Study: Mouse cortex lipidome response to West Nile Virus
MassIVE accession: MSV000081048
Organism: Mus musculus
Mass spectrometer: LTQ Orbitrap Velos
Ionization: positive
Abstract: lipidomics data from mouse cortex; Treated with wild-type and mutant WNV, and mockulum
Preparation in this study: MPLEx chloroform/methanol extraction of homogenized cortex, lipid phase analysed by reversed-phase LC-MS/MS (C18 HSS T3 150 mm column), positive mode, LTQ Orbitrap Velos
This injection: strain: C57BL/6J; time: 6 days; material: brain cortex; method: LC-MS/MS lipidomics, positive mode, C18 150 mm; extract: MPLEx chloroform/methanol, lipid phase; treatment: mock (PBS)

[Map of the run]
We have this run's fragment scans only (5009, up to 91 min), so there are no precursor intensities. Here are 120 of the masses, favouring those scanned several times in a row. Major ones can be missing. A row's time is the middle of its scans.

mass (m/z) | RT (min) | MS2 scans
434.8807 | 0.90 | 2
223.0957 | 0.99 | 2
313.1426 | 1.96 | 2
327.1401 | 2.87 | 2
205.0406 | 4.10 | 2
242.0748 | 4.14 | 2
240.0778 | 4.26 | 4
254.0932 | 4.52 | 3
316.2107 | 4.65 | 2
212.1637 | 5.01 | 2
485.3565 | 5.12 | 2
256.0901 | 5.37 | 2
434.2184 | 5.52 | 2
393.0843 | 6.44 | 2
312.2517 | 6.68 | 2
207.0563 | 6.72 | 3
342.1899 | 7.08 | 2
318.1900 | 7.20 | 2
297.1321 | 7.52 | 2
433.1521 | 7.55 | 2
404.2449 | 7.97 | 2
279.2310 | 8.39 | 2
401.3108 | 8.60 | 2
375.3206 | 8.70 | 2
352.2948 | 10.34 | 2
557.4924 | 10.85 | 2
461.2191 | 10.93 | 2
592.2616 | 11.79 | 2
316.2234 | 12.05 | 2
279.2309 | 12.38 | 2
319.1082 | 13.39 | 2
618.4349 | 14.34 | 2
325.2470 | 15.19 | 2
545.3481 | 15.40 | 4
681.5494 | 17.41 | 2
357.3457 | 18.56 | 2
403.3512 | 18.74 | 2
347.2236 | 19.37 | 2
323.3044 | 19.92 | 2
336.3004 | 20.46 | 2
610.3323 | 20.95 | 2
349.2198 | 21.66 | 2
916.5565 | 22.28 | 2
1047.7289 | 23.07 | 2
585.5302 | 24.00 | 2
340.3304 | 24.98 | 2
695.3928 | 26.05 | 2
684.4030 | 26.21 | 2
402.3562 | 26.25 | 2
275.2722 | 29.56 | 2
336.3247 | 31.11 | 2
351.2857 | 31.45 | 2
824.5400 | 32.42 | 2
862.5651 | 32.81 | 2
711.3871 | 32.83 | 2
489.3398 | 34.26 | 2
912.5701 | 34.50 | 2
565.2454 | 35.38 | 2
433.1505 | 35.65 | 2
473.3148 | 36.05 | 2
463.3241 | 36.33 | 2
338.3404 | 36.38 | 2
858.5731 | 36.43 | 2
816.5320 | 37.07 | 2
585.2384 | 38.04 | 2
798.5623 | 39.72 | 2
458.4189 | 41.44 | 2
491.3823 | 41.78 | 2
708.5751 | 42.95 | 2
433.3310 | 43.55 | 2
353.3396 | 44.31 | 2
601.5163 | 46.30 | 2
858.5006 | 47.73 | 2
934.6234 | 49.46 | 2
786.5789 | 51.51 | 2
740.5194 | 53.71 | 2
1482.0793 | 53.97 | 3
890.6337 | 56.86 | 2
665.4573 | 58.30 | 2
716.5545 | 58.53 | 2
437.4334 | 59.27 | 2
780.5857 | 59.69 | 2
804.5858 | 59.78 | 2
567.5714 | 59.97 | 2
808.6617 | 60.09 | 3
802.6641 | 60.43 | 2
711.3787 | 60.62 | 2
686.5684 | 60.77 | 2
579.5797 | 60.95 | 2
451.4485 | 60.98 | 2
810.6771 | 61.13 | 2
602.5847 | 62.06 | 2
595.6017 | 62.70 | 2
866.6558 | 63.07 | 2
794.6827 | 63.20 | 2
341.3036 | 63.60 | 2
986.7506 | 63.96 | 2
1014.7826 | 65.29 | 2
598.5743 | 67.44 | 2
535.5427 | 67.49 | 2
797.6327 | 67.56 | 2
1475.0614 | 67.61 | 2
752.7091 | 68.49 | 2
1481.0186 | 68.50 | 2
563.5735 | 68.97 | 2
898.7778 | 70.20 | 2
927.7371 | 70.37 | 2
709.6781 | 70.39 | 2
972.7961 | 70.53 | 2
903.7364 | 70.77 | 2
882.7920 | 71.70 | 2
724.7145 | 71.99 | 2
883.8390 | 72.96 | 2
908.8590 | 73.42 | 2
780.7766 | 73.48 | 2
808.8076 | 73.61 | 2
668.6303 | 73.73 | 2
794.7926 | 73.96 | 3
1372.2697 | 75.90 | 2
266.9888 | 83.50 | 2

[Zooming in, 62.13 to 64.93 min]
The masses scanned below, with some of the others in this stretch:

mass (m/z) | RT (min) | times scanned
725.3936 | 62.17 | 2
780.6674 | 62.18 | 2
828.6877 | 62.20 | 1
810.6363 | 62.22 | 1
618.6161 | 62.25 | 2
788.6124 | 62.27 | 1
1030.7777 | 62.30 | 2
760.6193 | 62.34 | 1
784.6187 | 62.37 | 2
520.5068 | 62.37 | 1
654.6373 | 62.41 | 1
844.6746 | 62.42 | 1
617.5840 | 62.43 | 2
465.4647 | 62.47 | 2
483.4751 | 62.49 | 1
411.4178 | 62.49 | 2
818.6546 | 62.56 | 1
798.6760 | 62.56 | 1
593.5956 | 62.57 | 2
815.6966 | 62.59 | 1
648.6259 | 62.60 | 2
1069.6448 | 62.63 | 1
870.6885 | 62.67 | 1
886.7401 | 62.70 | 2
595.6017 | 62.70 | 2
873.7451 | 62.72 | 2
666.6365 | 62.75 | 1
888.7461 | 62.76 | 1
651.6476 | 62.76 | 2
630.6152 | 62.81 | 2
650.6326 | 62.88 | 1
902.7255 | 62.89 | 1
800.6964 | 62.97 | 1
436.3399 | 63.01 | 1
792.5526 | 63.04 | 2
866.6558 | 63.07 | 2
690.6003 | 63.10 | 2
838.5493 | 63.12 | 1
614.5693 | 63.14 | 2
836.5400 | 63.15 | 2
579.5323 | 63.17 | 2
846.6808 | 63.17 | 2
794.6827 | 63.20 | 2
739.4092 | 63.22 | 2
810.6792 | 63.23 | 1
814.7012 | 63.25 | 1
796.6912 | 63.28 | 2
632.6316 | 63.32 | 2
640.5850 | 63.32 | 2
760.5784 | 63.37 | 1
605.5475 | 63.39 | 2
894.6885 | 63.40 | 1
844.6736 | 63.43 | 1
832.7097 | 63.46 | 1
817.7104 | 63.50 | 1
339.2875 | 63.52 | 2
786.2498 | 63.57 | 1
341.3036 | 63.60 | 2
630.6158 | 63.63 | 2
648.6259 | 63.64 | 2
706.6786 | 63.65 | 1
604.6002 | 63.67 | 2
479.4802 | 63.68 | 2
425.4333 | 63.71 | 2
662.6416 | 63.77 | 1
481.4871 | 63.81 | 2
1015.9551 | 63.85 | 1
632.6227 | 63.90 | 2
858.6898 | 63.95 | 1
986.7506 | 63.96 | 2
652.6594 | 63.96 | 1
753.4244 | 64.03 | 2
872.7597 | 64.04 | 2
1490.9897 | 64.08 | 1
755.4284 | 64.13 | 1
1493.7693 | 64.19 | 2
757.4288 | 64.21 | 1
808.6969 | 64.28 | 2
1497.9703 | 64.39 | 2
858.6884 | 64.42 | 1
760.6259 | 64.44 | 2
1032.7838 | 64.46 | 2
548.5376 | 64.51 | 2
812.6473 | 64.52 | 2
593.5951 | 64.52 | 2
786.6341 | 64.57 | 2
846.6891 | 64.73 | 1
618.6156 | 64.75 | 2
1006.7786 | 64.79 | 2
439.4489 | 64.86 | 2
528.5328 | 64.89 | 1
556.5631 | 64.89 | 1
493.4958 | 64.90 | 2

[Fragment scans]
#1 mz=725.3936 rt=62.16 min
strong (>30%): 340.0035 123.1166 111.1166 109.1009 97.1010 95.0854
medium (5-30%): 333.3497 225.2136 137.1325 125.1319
Small ions: 137.1325 C10H17+, 125.1319 C9H17+, 123.1166 C9H15+, 111.1166 C8H15+, 109.1009 C8H13+, 97.1010 C7H13+, 95.0854 C7H11+. Formula: undetermined. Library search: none.

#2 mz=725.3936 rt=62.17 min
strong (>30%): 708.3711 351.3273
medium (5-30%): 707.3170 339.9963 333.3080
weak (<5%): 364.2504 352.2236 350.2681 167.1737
Formula: undetermined. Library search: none.

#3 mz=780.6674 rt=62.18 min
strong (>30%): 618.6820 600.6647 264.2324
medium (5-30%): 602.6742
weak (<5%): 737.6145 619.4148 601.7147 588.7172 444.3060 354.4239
The ion is C47H90NO7+. This scan alone may not settle the call.

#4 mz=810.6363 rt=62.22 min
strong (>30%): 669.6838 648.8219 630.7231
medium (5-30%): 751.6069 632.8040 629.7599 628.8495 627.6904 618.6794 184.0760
Tentative composition C47H89NO7P+. This scan alone may not settle the call. Much of the strong signal is not assigned to this ion.

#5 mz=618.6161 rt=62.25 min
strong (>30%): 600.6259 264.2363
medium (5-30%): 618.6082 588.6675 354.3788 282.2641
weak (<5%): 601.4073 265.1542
The ion is C41H80NO2+. This scan alone may not settle the call. Much of the strong signal is not assigned to this ion.

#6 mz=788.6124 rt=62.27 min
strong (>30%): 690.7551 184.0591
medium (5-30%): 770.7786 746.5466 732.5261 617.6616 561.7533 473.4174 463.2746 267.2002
A weak lead: PC 36:1, C44H86NO8P, [M+H]+.

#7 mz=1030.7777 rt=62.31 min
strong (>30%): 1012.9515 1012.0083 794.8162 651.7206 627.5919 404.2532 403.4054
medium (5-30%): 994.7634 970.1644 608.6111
Tentative composition C61H109NO9P+. This scan alone may not settle the call.

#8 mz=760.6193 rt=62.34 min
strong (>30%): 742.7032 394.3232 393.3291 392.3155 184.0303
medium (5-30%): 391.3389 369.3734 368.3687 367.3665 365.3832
Tentative composition C43H87NO7P+. Confidence 0.74.
Assigned peaks: 392.3155: C24H42NO3+; 369.3734: C24H49O2+

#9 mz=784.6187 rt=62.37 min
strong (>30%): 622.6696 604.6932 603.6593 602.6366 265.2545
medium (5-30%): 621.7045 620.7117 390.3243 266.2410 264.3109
Tentative composition C45H87NO7P+. Much of the strong signal is not assigned to this ion.

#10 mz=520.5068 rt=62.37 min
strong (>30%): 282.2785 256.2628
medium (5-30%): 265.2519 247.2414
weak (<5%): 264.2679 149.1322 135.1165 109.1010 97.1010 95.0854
Tentatively N-hexadecanoyloctadec-9-enamide, CCCCCCCCC=CCCCCCCCC(=O)NC(=O)CCCCCCCCCCCCCCC or a related isomer (C34H65NO2, [M+H]+). Confidence 0.61. Class: Fatty Acyls.
Assigned peaks: 282.2785: C18H36NO+; 265.2519: C18H33O+; 256.2628: C16H34NO+; 247.2414: C18H31+

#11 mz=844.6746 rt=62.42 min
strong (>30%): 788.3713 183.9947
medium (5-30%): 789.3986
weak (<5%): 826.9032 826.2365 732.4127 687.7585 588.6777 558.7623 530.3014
C48H95NO8P+; most likely C48H94NO8P as [M+H]+. No structure assigned. This scan alone may not settle the call. Confidence 0.75.

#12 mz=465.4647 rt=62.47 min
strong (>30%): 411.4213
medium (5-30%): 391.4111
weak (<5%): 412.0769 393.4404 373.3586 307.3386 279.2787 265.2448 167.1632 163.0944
Tentative composition C31H61O2+. This ion alone may not settle the call.

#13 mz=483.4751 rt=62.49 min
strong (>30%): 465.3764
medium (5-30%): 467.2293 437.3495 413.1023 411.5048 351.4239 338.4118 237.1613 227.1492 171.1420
Tentative composition C31H63O3+. This scan alone may not settle the call.

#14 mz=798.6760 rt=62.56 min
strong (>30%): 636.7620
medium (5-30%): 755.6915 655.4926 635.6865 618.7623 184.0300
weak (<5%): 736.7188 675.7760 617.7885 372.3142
The ion is C47H92NO8+. This scan alone may not settle the call. Much of the strong signal is not assigned to this ion.

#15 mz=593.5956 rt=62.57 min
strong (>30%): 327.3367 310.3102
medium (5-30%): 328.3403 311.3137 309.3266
Likely CCCCCCCCCCCCCCCCCC(=O)NCCNC(=O)CCCCCCCCCCCCCCCCC or a close isomer (C38H76N2O2, [M+H]+). Confidence 0.75. Class: Fatty Acyls.
Assigned peaks: 327.3367: C20H43N2O+; 310.3102: C20H40NO+; 309.3266: C20H41N2+

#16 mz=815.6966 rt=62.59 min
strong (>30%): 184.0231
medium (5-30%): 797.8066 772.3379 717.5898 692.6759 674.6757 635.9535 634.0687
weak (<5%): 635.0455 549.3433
Tentative composition C47H96N2O6P+.

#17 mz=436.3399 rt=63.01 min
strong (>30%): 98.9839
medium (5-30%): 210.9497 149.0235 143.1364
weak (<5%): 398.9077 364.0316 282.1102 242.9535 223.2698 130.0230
Tentative composition C26H46NO4+. Much of the strong signal is not assigned to this ion.

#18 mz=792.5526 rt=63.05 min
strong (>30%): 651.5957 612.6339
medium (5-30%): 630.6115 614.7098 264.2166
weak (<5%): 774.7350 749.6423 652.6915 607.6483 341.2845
The ion is C45H79NO8P+. Confidence 0.98. Class: Glycerophospholipids. This scan alone may not settle the call.
Assigned peaks: 651.5957: C44H77NO2+•; 264.2166: C13H30NO4+

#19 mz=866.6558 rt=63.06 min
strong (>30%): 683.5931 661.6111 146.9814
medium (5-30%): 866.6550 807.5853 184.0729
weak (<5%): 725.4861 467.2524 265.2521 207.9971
Likely the lipid PC 40:1 (C48H94NO8P, [M+Na]+). This scan alone may not settle the call. Confidence 0.73.
Assigned peaks: 866.6550: precursor; 807.5853: C45H85NaO8P+ loss of C3H9N; 683.5931: C43H80NaO4+; 467.2524: C23H41NaO6P+; 146.9814: C2H5NaO4P+

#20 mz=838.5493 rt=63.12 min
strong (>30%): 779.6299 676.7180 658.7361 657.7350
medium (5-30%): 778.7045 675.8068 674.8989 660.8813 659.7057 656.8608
Tentative composition C46H79NO10P+. What was isolated is the M+2 isotope of that ion.

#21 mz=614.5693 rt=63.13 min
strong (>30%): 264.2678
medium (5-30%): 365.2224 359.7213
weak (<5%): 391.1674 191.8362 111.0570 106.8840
Tentative composition C37H76NO5+. This scan alone may not settle the call. Confidence 0.80.
Assigned peaks: 264.2678: C18H34N+

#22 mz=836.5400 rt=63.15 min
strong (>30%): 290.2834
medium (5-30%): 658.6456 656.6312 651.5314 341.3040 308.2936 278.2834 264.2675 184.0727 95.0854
C46H79NO10P+; most likely C46H78NO10P as [M+H]+. No structure assigned. Confidence 0.89. Class: Glycerophospholipids.
Assigned peaks: 341.3040: C21H41O3+; 308.2936: C20H38NO+; 290.2834: C20H36N+; 278.2834: C19H36N+; 264.2675: C18H34N+; 184.0727: C5H15NO4P+; 95.0854: C7H11+

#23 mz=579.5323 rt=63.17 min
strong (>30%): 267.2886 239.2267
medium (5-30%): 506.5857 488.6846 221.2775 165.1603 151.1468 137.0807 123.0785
The ion is C37H71O4+. This scan alone may not settle the call.

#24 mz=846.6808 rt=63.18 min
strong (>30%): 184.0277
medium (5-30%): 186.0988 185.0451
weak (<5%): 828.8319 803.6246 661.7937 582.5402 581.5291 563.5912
Tentative composition C48H95NO8P+. What was isolated is the M+2 isotope of that ion. Confidence 0.51.

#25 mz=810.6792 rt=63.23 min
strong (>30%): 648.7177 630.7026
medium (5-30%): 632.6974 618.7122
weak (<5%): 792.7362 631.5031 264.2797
The ion is C48H92NO8+. Confidence 0.98. Class: Sphingolipids. This scan alone may not settle the call.

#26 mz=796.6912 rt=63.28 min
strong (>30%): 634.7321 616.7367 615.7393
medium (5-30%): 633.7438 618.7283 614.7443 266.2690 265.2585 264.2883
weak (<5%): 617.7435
Tentative composition C48H92NO7+. What was isolated is the M+2 isotope of that ion.

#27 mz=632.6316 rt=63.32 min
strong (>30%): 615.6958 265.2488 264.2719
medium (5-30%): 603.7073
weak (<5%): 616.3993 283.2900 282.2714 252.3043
Tentative composition C42H82NO2+. Much of the strong signal is not assigned to this ion.

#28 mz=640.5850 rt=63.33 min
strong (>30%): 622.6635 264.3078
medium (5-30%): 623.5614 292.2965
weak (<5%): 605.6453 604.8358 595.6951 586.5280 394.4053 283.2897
Tentative composition C39H78NO5+. This scan alone may not settle the call. Much of the strong signal is not assigned to this ion.

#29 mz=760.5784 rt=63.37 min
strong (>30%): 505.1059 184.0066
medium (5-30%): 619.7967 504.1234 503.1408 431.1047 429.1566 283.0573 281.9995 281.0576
Tentative composition C42H83NO8P+. This scan alone may not settle the call. Confidence 0.61.
Assigned peaks: 283.0573: C9H16O8P+; 281.0576: C13H14O5P+

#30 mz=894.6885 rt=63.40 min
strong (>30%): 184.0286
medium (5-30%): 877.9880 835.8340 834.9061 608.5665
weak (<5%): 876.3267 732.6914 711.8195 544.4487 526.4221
Tentative composition C52H97NO8P+. This scan alone may not settle the call. Confidence 0.72.
Assigned peaks: 184.0286: C8H9O3P+•

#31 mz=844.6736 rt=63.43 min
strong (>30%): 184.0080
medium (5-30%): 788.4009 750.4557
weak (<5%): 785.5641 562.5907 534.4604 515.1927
Tentative composition C48H95NO8P+. This scan alone may not settle the call.

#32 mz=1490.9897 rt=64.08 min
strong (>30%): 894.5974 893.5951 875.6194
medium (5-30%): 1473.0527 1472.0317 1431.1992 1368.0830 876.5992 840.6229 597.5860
Tentative composition C83H144NO17P2+. What was isolated is the M+2 isotope of that ion.

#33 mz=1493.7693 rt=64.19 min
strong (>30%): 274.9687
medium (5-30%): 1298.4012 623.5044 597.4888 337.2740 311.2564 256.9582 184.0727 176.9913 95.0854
Small ions: 95.0854 C7H11+. Formula: undetermined. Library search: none.

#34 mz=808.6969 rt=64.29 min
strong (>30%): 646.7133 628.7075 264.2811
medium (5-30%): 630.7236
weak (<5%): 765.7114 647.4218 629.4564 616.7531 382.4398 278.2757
The ion is C49H94NO7+. This scan alone may not settle the call.

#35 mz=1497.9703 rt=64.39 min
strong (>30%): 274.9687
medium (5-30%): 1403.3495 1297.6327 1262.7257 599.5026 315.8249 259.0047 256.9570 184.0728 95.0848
Small ions: 95.0848 C7H11+. Formula: undetermined. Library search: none.

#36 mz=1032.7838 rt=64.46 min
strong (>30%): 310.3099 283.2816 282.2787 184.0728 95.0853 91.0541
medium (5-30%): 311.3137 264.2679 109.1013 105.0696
Tentative composition C61H109NO9P+. What was isolated is the M+2 isotope of that ion. Confidence 0.60.

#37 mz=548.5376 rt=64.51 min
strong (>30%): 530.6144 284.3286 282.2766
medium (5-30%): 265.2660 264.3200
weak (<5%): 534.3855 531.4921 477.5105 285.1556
The ion is C36H70NO2+. This scan alone may not settle the call.

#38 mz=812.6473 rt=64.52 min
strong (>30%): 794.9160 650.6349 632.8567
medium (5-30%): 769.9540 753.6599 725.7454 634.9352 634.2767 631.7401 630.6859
The ion is C47H91NO7P+. This scan alone may not settle the call.

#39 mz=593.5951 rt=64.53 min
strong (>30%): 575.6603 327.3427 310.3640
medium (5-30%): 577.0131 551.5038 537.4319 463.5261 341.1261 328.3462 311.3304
Tentative composition C38H77N2O2+.

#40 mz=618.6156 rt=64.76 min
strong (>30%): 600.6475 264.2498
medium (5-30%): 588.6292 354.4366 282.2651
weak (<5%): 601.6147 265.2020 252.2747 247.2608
The ion is C41H80NO2+. This scan alone may not settle the call. Much of the strong signal is not assigned to this ion.

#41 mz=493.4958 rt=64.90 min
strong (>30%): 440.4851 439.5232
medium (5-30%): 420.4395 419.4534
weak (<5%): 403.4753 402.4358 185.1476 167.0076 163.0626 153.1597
Tentative composition C33H65O2+. This ion alone may not settle the call. Much of the strong signal is not assigned to this ion.

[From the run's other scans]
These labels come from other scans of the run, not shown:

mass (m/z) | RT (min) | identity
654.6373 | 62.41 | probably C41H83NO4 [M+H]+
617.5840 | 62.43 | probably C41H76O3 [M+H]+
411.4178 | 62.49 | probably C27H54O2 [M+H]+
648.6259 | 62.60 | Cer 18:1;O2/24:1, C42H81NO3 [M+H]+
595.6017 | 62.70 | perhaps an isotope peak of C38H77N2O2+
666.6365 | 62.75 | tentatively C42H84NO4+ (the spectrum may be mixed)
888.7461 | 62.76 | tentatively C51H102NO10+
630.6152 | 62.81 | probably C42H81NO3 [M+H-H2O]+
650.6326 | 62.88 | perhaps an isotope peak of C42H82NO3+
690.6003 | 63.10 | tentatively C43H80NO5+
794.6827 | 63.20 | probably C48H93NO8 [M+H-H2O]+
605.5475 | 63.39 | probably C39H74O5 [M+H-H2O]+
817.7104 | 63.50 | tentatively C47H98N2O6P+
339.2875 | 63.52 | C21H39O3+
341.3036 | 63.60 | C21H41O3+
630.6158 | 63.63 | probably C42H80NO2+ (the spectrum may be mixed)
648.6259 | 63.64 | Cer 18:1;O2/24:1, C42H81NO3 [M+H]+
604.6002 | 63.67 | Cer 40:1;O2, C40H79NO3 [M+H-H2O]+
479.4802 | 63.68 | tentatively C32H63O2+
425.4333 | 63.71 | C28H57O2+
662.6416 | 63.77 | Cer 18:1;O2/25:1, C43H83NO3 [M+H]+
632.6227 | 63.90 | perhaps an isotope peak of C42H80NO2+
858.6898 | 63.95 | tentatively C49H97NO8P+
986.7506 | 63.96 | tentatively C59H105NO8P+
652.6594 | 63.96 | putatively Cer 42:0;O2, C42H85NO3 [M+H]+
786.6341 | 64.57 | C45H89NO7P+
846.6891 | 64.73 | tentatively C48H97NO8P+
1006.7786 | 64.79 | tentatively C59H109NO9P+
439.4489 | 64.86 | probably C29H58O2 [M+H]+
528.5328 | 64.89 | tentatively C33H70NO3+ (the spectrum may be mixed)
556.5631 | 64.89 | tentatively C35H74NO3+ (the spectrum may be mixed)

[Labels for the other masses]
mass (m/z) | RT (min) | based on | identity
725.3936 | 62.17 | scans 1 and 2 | unlabelled
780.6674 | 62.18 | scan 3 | probably C47H90NO7+
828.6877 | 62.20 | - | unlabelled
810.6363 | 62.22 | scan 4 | tentatively C47H89NO7P+ (the spectrum may be mixed)
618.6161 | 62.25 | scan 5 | probably C41H80NO2+ (the spectrum may be mixed)
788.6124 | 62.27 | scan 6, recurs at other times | tentatively PC 36:1, C44H86NO8P [M+H]+ (perhaps background, or a peak's tail)
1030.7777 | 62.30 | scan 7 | tentatively C61H109NO9P+
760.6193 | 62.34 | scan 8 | tentatively C43H87NO7P+
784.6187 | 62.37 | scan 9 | tentatively C45H87NO7P+ (the spectrum may be mixed)
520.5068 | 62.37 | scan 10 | tentatively N-hexadecanoyloctadec-9-enamide or an isomer, C34H65NO2 [M+H]+, usually a lab contaminant
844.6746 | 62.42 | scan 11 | probably C48H94NO8P [M+H]+
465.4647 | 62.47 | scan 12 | tentatively C31H61O2+
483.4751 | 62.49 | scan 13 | tentatively C31H63O3+
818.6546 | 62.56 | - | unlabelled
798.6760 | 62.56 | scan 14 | probably C47H92NO8+ (the spectrum may be mixed)
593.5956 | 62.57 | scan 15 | likely CCCCCCCCCCCCCCCCCC(=O)NCCNC(=O)CCCCCCCCCCCCCCCCC or an isomer, C38H76N2O2 [M+H]+, usually a lab contaminant
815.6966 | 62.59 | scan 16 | tentatively C47H96N2O6P+
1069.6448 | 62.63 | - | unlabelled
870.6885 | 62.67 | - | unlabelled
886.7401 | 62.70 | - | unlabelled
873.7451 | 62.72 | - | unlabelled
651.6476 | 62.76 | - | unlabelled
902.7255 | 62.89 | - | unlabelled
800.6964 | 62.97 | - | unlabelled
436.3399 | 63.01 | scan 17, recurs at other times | tentatively C26H46NO4+ (the spectrum may be mixed) (perhaps background, or a peak's tail)
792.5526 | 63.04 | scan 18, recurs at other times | probably C45H79NO8P+ (perhaps background, or a peak's tail)
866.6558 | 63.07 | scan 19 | likely PC 40:1, C48H94NO8P [M+Na]+
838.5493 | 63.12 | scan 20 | perhaps an isotope peak of C46H79NO10P+
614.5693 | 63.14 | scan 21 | tentatively C37H76NO5+
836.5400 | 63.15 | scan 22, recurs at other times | probably C46H78NO10P [M+H]+ (perhaps background, or a peak's tail)
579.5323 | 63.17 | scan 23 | probably C37H71O4+
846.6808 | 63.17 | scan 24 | perhaps an isotope peak of C48H95NO8P+
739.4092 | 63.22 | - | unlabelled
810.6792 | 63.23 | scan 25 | probably C48H92NO8+
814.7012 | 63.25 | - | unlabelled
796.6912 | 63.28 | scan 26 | perhaps an isotope peak of C48H92NO7+
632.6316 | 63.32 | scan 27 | tentatively C42H82NO2+ (the spectrum may be mixed)
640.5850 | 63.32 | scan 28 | tentatively C39H78NO5+ (the spectrum may be mixed)
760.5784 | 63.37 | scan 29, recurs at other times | tentatively C42H83NO8P+ (perhaps background, or a peak's tail)
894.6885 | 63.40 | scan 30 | tentatively C52H97NO8P+
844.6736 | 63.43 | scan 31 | tentatively C48H95NO8P+
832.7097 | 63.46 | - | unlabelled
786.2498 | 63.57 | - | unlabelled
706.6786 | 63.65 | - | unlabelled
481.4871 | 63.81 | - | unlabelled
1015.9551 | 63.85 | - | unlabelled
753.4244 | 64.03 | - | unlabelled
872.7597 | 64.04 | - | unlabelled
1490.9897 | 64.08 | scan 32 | perhaps an isotope peak of C83H144NO17P2+
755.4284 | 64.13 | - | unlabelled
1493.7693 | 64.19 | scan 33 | unlabelled
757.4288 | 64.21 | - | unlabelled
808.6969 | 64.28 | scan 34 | probably C49H94NO7+
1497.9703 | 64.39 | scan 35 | unlabelled
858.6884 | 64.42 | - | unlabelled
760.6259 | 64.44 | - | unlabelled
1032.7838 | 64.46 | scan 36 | perhaps an isotope peak of C61H109NO9P+
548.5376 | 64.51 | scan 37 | probably C36H70NO2+
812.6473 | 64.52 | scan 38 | probably C47H91NO7P+
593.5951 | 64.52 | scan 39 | tentatively C38H77N2O2+
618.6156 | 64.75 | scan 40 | probably C41H80NO2+ (the spectrum may be mixed)
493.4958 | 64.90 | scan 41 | tentatively C33H65O2+ (the spectrum may be mixed)